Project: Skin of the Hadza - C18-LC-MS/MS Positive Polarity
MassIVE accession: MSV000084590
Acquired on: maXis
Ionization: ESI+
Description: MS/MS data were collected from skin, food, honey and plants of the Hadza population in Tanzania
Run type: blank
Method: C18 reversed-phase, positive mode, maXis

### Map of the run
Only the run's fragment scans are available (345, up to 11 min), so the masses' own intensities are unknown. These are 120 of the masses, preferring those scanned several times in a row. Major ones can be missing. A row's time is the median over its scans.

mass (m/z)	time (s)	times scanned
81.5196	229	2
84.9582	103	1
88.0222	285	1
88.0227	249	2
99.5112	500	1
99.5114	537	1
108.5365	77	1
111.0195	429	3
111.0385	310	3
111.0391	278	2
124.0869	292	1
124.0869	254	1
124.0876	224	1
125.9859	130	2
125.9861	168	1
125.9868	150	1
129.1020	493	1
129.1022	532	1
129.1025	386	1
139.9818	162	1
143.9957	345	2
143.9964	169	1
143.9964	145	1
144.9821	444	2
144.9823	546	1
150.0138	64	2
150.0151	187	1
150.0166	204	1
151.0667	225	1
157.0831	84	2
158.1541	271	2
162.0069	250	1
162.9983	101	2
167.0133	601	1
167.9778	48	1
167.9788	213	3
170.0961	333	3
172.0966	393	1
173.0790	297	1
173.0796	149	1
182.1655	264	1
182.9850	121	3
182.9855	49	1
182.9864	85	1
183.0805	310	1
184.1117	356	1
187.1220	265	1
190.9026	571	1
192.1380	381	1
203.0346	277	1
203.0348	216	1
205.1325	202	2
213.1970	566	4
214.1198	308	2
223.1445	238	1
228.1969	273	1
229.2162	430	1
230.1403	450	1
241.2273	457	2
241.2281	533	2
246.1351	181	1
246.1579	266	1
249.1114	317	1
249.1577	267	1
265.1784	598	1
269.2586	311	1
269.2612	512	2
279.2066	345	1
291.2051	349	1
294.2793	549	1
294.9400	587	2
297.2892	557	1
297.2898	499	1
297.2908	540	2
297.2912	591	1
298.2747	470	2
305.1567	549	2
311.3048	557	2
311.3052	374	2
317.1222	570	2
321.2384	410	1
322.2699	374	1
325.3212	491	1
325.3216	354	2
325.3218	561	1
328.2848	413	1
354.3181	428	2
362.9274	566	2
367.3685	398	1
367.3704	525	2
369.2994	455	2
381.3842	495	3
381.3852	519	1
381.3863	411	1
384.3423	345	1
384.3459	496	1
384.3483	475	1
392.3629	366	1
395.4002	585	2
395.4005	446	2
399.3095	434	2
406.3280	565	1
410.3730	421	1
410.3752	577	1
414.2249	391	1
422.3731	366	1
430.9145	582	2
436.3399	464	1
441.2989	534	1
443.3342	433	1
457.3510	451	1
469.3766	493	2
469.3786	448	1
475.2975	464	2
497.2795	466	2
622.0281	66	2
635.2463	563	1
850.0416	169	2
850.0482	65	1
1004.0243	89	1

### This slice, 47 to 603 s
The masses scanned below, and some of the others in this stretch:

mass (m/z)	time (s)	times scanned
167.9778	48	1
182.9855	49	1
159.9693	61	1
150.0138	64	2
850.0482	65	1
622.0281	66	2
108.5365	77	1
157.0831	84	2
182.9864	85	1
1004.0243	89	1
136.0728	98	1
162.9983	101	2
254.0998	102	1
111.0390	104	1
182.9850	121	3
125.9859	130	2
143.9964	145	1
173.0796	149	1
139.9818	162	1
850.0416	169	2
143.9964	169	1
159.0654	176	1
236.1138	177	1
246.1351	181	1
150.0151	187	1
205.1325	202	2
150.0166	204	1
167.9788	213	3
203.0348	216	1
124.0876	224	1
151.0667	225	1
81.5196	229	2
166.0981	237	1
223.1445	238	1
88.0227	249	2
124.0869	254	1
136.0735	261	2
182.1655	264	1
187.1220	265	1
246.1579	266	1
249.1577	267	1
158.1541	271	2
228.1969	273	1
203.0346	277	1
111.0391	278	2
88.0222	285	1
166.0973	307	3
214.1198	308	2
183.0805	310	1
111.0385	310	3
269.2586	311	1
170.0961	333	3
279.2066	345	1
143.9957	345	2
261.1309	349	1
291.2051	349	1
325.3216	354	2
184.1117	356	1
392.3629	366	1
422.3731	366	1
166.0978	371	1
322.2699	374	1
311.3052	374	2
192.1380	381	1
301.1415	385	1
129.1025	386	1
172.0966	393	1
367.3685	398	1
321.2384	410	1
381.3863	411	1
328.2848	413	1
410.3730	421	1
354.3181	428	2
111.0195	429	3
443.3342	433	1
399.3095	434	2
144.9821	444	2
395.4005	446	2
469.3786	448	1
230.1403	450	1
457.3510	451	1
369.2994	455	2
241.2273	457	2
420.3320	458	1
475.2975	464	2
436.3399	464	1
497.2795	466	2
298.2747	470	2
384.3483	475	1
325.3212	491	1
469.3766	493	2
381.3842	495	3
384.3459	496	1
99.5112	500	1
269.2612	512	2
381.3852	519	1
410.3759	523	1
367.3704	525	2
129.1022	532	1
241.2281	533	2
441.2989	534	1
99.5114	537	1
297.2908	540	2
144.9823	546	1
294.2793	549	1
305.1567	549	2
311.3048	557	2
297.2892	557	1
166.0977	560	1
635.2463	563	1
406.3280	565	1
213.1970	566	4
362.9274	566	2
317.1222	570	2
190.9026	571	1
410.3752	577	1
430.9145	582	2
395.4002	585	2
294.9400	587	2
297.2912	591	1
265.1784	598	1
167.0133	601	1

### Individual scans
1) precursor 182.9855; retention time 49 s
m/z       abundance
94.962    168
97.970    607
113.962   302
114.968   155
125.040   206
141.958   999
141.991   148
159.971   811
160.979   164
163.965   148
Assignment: Likely inorganic or metal-containing ion. A better scan would help confirm this. Estimated probability 0.78.

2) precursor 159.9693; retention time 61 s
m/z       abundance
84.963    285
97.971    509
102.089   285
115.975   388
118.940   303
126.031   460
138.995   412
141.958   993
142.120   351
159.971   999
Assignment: Likely inorganic or metal-containing ion. A better scan would help confirm this. Estimated probability 0.75.

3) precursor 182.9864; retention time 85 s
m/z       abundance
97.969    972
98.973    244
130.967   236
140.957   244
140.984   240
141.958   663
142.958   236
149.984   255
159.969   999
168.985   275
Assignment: Likely inorganic or metal-containing ion. A better scan would help confirm this. Estimated probability 0.78.

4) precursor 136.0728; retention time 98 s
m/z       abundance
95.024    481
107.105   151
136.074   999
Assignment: Tentative composition C6H11NNaO+. Another ion of the same compound would help confirm this.

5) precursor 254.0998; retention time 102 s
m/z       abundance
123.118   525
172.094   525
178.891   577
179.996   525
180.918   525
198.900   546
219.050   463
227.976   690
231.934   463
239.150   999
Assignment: Tentative composition C10H17NNaO5+. Another ion of the same compound would help confirm this. Some main peaks are unassigned, so the spectrum may be mixed.

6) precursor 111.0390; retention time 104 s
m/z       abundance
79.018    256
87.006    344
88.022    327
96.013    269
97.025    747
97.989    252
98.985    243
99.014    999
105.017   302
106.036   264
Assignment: Not annotated.

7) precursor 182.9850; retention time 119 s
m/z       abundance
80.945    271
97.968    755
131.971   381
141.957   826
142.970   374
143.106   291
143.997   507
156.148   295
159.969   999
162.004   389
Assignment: Likely inorganic or metal-containing ion. A better scan would help confirm this. Estimated probability 0.78.

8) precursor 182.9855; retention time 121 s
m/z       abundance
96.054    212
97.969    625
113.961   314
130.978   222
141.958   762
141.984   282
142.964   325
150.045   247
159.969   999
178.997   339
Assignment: Likely inorganic or metal-containing ion. A better scan would help confirm this. Estimated probability 0.78.

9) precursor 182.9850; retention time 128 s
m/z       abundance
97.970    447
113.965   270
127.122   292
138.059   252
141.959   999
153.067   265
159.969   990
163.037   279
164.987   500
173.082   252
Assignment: Likely inorganic or metal-containing ion. A better scan would help confirm this. Estimated probability 0.77.

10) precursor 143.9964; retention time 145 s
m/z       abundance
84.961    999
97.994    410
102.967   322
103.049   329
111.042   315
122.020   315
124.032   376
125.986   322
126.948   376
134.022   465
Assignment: Likely inorganic or metal-containing ion. A better scan would help confirm this. Estimated probability 0.70.

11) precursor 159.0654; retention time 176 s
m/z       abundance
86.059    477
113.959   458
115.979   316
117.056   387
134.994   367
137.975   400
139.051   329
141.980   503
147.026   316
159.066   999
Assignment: Tentative composition C7H11O4+. A better scan would help confirm this. Some main peaks are unassigned, so the spectrum may be mixed.

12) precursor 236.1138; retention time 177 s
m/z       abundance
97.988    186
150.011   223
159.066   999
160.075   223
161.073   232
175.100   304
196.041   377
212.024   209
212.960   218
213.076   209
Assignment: Tentative composition C9H18NO6+. A better scan would help confirm this. Some main peaks are unassigned, so the spectrum may be mixed.

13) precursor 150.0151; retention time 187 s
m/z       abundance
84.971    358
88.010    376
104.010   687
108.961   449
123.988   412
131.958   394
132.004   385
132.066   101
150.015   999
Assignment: Losses from the precursor: H2O to 132.004, CH2O2 to 104.010.

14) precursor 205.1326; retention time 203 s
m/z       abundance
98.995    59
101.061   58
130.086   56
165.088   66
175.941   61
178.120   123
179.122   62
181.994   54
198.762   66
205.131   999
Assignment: Composition C10H18N2NaO+; not identified further. Another ion of the same compound would help confirm this.

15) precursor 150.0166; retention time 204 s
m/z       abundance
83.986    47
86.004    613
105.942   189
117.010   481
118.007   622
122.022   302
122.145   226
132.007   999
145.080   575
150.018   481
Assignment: Losses from the precursor: H2O to 132.007, CO to 122.022.

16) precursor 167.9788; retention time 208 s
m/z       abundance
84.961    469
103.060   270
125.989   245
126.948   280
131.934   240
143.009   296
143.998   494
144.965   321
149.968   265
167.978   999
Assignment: Losses from the precursor: H2O to 149.968.

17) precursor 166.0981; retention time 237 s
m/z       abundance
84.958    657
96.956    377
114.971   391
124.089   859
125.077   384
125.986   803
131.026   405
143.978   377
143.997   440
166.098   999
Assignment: Tentative composition C8H12N3O+. The call may need more than this one scan. Some main peaks are unassigned, so the spectrum may be mixed.

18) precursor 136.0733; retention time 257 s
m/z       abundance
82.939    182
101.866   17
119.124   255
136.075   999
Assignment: Tentative composition C6H11NNaO+. A better scan would help confirm this.

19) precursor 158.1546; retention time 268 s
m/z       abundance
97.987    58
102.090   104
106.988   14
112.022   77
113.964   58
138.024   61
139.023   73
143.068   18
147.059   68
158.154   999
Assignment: Tentative composition C9H20NO+.

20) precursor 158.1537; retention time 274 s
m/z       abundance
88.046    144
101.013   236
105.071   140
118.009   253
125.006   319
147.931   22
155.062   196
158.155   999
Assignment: Tentative composition C9H20NO+. A better scan would help confirm this.

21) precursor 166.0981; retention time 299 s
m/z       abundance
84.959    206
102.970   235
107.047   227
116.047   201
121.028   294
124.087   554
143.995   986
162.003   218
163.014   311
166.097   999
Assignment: Tentative composition C8H12N3O+. A better scan would help confirm this. Some main peaks are unassigned, so the spectrum may be mixed.

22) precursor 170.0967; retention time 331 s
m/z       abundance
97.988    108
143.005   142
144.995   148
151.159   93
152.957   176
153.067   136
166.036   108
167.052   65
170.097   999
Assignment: Composition C12H12N+; not identified further. A better scan would help confirm this.

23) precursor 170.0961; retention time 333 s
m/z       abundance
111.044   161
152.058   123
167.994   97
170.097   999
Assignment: Tentative composition C12H12N+.

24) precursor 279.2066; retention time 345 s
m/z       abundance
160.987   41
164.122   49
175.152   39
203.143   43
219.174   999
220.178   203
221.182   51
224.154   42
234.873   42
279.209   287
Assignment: Tentative composition C16H27N2O2+. Estimated probability 0.60.
Peaks:
  m/z 279.209 C16H27N2O2+ precursor
  m/z 219.174 C15H23O+ (loss of CH4N2O)
  m/z 203.143 C14H19O+ (loss of C2H8N2O)

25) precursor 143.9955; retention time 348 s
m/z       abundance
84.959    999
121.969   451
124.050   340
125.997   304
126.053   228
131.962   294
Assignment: Likely inorganic or metal-containing ion. A better scan would help confirm this. Estimated probability 0.67.

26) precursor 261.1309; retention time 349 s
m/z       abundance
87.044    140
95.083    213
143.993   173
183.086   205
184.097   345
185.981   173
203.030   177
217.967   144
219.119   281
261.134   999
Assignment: Losses from the precursor: C2H2O to 219.119.

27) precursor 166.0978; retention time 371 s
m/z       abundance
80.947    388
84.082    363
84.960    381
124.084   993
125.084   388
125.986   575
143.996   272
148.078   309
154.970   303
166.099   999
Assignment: Tentative composition C8H12N3O+. A better scan would help confirm this. Some main peaks are unassigned, so the spectrum may be mixed.

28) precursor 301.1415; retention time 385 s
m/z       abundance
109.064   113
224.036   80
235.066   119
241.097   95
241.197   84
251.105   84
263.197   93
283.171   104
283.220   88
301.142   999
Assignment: Composition C16H22NaO4+; not identified further. Another ion of the same compound would help confirm this.

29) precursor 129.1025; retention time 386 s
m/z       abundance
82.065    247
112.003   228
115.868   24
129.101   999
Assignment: Likely formula C6H12N2O ([M+H]+, ion C6H13N2O+). Estimated probability 0.91.
Peaks:
  m/z 129.101 C6H13N2O+ precursor
  m/z 82.065 C5H8N+ (loss of CH5NO)

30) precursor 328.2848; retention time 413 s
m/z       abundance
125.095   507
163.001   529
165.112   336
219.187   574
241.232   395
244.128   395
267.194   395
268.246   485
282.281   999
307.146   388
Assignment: Composition C19H38NO3+; not identified further. Some main peaks are unassigned, so the spectrum may be mixed.

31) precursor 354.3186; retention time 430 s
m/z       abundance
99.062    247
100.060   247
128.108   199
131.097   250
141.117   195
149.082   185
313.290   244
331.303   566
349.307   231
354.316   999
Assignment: Unknown.

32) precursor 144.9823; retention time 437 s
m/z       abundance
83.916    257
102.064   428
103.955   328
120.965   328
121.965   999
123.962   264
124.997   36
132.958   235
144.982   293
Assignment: Likely inorganic or metal-containing ion. A better scan would help confirm this. Estimated probability 0.61.

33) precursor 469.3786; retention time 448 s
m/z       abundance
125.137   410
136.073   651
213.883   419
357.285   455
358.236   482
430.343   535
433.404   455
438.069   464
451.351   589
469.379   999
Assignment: Losses from the precursor: HCl to 433.404.

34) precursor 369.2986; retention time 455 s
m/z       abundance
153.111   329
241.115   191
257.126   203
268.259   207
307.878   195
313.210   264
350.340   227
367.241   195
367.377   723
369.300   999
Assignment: Tentative composition C20H42NaO4+. Another ion of the same compound would help confirm this. Some main peaks are unassigned, so the spectrum may be mixed.

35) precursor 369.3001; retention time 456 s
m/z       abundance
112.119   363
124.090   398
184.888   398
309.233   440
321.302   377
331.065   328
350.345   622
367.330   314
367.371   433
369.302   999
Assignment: Tentative composition C20H42NaO4+. Another ion of the same compound would help confirm this. Some main peaks are unassigned, so the spectrum may be mixed.

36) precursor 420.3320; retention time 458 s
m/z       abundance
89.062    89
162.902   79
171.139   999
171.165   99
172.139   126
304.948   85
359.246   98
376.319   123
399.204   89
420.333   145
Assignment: [M+NH4]+ of C22H42O6; probably Triethylene glycol bis(2-ethylhexanoate), CCCCC(CC)C(=O)OCCOCCOCCOC(=O)C(CC)CCCC or a near isomer. Estimated probability 0.75.
Peaks:
  m/z 420.333 C22H46NO6+ precursor
  m/z 171.139 C10H19O2+
Possible structures for C22H42O6 [M+NH4]+ (probability):
  43% Triethylene glycol bis(2-ethylhexanoate), CCCCC(CC)C(=O)OCCOCCOCCOC(=O)C(CC)CCCC
  3% 2-[2-(2-octanoyloxyethoxy)ethoxy]ethyl octanoate, CCCCCCCC(=O)OCCOCCOCCOC(=O)CCCCCCC
  54% other

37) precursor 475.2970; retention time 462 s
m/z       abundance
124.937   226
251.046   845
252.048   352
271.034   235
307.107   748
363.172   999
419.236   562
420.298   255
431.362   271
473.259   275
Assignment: Tentative composition C28H44O4P+. A better scan would help confirm this. Some main peaks are unassigned, so the spectrum may be mixed.

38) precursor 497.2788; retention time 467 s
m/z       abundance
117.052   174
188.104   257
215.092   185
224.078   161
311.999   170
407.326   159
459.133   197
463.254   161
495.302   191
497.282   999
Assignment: Tentative composition C28H43NaO4P+. Another ion of the same compound would help confirm this. Some main peaks are unassigned, so the spectrum may be mixed.

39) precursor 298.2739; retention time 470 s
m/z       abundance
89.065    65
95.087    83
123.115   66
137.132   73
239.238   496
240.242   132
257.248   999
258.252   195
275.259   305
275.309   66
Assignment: Composition C18H36NO2+; not identified further. A better scan would help confirm this. Estimated probability 0.92.
Peaks:
  m/z 257.248 C16H33O2+ (loss of C2H3N)
  m/z 239.238 C16H31O+ (loss of C2H5NO)
  m/z 137.132 C10H17+

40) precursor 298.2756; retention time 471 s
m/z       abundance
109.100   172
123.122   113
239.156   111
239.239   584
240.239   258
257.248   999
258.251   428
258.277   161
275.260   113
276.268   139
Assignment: Composition C18H36NO2+; not identified further.

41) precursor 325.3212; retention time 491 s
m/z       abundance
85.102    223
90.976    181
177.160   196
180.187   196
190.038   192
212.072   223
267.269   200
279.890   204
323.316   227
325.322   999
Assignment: No confident match or formula.

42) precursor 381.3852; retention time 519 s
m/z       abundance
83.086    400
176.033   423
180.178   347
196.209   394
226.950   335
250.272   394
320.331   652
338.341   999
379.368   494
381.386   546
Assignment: Formula candidates: C24H49N2O+ 0.16.

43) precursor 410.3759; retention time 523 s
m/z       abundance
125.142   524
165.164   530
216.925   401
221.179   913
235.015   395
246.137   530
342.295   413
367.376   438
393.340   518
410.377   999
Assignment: Unknown.

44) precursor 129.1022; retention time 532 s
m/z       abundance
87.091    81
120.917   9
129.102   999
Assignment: Likely formula C6H12N2O ([M+H]+, ion C6H13N2O+). A better scan would help confirm this. Estimated probability 0.77.
Peaks:
  m/z 129.102 C6H13N2O+ precursor
  m/z 87.091 C4H11N2+ (loss of C2H2O)

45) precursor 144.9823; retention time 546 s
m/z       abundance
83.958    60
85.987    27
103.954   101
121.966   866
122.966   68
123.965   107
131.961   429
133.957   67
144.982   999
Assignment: Likely inorganic or metal-containing ion. Estimated probability 0.80.

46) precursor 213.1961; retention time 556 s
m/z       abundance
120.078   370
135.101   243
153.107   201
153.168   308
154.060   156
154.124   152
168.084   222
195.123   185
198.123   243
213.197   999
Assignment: Unknown.

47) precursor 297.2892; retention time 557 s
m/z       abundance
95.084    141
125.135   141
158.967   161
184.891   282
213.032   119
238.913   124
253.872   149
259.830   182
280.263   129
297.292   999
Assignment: Losses from the precursor: NH3 to 280.263.

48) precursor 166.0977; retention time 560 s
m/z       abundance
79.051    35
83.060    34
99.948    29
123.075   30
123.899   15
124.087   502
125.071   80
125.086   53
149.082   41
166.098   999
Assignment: Likely formula C8H11N3O ([M+H]+, ion C8H12N3O+). Estimated probability 0.86. Class: Organonitrogen compounds. A better scan would help confirm this.
Peaks:
  m/z 166.098 C8H12N3O+ precursor
  m/z 125.071 C6H9N2O+ (loss of C2H3N)
  m/z 124.087 C6H10N3+ (loss of C2H2O)
  m/z 83.060 C4H7N2+ (loss of C4H5NO)

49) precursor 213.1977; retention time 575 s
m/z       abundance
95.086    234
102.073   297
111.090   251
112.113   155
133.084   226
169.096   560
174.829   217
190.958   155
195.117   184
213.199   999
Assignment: Unknown.

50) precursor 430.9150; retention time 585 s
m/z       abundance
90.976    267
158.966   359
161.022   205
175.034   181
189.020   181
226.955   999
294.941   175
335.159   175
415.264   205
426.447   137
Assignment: Likely salt cluster ion. A better scan would help confirm this. Estimated probability 0.70.

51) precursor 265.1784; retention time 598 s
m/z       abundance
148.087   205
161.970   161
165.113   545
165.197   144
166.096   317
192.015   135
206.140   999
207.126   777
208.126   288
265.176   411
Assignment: Tentative composition C12H21N6O+. Another ion of the same compound would help confirm this. Estimated probability 0.86.
Peaks:
  m/z 265.176 C12H21N6O+ precursor
  m/z 207.126 C10H15N4O+ (loss of C2H6N2)
  m/z 206.140 C10H16N5+ (loss of C2H5NO)
  m/z 165.113 C8H13N4+
  m/z 148.087 C8H10N3+

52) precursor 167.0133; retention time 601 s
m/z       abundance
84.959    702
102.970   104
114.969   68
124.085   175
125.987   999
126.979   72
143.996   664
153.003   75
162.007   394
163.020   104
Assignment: Probably not a sample metabolite as such: manganese adduct ion, MnC6H10NO+. Estimated probability 0.63.

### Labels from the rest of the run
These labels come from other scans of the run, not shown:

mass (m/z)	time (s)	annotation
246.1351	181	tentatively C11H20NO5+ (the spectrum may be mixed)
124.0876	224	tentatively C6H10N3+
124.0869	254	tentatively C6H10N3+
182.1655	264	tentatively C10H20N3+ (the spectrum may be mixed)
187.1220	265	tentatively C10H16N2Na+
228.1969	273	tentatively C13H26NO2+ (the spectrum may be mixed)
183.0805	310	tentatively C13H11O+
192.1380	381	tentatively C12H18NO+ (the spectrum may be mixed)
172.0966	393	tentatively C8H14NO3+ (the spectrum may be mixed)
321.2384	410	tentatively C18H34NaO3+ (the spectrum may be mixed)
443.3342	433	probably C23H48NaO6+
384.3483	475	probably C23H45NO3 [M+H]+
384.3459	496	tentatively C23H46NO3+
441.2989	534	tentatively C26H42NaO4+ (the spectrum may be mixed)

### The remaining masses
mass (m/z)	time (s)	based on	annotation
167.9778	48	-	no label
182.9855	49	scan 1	probably an inorganic or metal-containing ion
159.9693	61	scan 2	probably an inorganic or metal-containing ion
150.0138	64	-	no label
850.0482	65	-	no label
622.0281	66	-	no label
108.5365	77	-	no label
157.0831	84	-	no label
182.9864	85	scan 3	probably an inorganic or metal-containing ion
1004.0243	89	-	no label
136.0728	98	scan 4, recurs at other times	tentatively C6H11NNaO+ (perhaps background, or a peak's tail)
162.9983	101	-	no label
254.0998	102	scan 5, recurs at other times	tentatively C10H17NNaO5+ (the spectrum may be mixed) (perhaps background, or a peak's tail)
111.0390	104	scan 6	no label
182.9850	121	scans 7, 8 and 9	probably an inorganic or metal-containing ion
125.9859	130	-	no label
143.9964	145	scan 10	probably an inorganic or metal-containing ion
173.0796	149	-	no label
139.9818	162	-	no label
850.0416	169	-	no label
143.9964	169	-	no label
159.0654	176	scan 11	tentatively C7H11O4+ (the spectrum may be mixed)
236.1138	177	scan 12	tentatively C9H18NO6+ (the spectrum may be mixed)
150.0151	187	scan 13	no label
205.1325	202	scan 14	probably C10H18N2NaO+
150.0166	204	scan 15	no label
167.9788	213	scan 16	no label
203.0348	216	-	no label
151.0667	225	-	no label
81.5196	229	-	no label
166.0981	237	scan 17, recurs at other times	tentatively C8H12N3O+ (the spectrum may be mixed) (perhaps background, or a peak's tail)
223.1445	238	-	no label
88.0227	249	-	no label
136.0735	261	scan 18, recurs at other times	tentatively C6H11NNaO+ (perhaps background, or a peak's tail)
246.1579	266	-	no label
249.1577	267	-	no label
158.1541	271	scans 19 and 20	tentatively C9H20NO+
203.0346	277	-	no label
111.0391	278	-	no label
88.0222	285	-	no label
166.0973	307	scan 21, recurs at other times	tentatively C8H12N3O+ (the spectrum may be mixed) (perhaps background, or a peak's tail)
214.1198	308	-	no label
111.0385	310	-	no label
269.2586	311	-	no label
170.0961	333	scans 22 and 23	probably C12H12N+
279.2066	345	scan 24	tentatively C16H27N2O2+
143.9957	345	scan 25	probably an inorganic or metal-containing ion
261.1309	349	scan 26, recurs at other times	no label (perhaps background, or a peak's tail)
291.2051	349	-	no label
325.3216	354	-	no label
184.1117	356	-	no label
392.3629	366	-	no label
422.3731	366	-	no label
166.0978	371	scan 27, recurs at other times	tentatively C8H12N3O+ (the spectrum may be mixed) (perhaps background, or a peak's tail)
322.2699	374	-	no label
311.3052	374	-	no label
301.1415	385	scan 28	probably C16H22NaO4+
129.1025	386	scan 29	probably C6H12N2O [M+H]+
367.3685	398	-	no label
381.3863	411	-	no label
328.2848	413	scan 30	probably C19H38NO3+ (the spectrum may be mixed)
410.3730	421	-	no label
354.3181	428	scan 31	no label
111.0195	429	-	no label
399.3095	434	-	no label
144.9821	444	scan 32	probably an inorganic or metal-containing ion
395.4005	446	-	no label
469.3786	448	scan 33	no label
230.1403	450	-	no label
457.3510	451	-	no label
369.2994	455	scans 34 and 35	tentatively C20H42NaO4+ (the spectrum may be mixed)
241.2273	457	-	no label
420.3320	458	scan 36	likely Triethylene glycol bis(2-ethylhexanoate) or an isomer, C22H42O6 [M+NH4]+, usually a lab contaminant
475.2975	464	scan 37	tentatively C28H44O4P+ (the spectrum may be mixed)
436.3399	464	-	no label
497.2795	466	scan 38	tentatively C28H43NaO4P+ (the spectrum may be mixed)
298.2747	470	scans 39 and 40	probably C18H36NO2+
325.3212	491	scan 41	no label
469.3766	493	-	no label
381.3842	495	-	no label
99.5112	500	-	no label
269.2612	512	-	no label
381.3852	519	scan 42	no label
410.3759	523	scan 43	no label
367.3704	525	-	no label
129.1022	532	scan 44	probably C6H12N2O [M+H]+
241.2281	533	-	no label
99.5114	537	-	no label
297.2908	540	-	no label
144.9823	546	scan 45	probably an inorganic or metal-containing ion
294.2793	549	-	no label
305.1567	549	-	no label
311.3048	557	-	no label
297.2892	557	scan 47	no label
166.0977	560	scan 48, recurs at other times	probably C8H11N3O [M+H]+ (perhaps background, or a peak's tail)
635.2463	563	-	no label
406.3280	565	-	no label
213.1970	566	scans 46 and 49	no label
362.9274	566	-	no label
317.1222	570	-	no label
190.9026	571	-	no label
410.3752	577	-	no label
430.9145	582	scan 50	probably a salt cluster ion
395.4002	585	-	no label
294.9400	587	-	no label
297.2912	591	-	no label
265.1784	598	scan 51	tentatively C12H21N6O+
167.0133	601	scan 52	probably a manganese adduct ion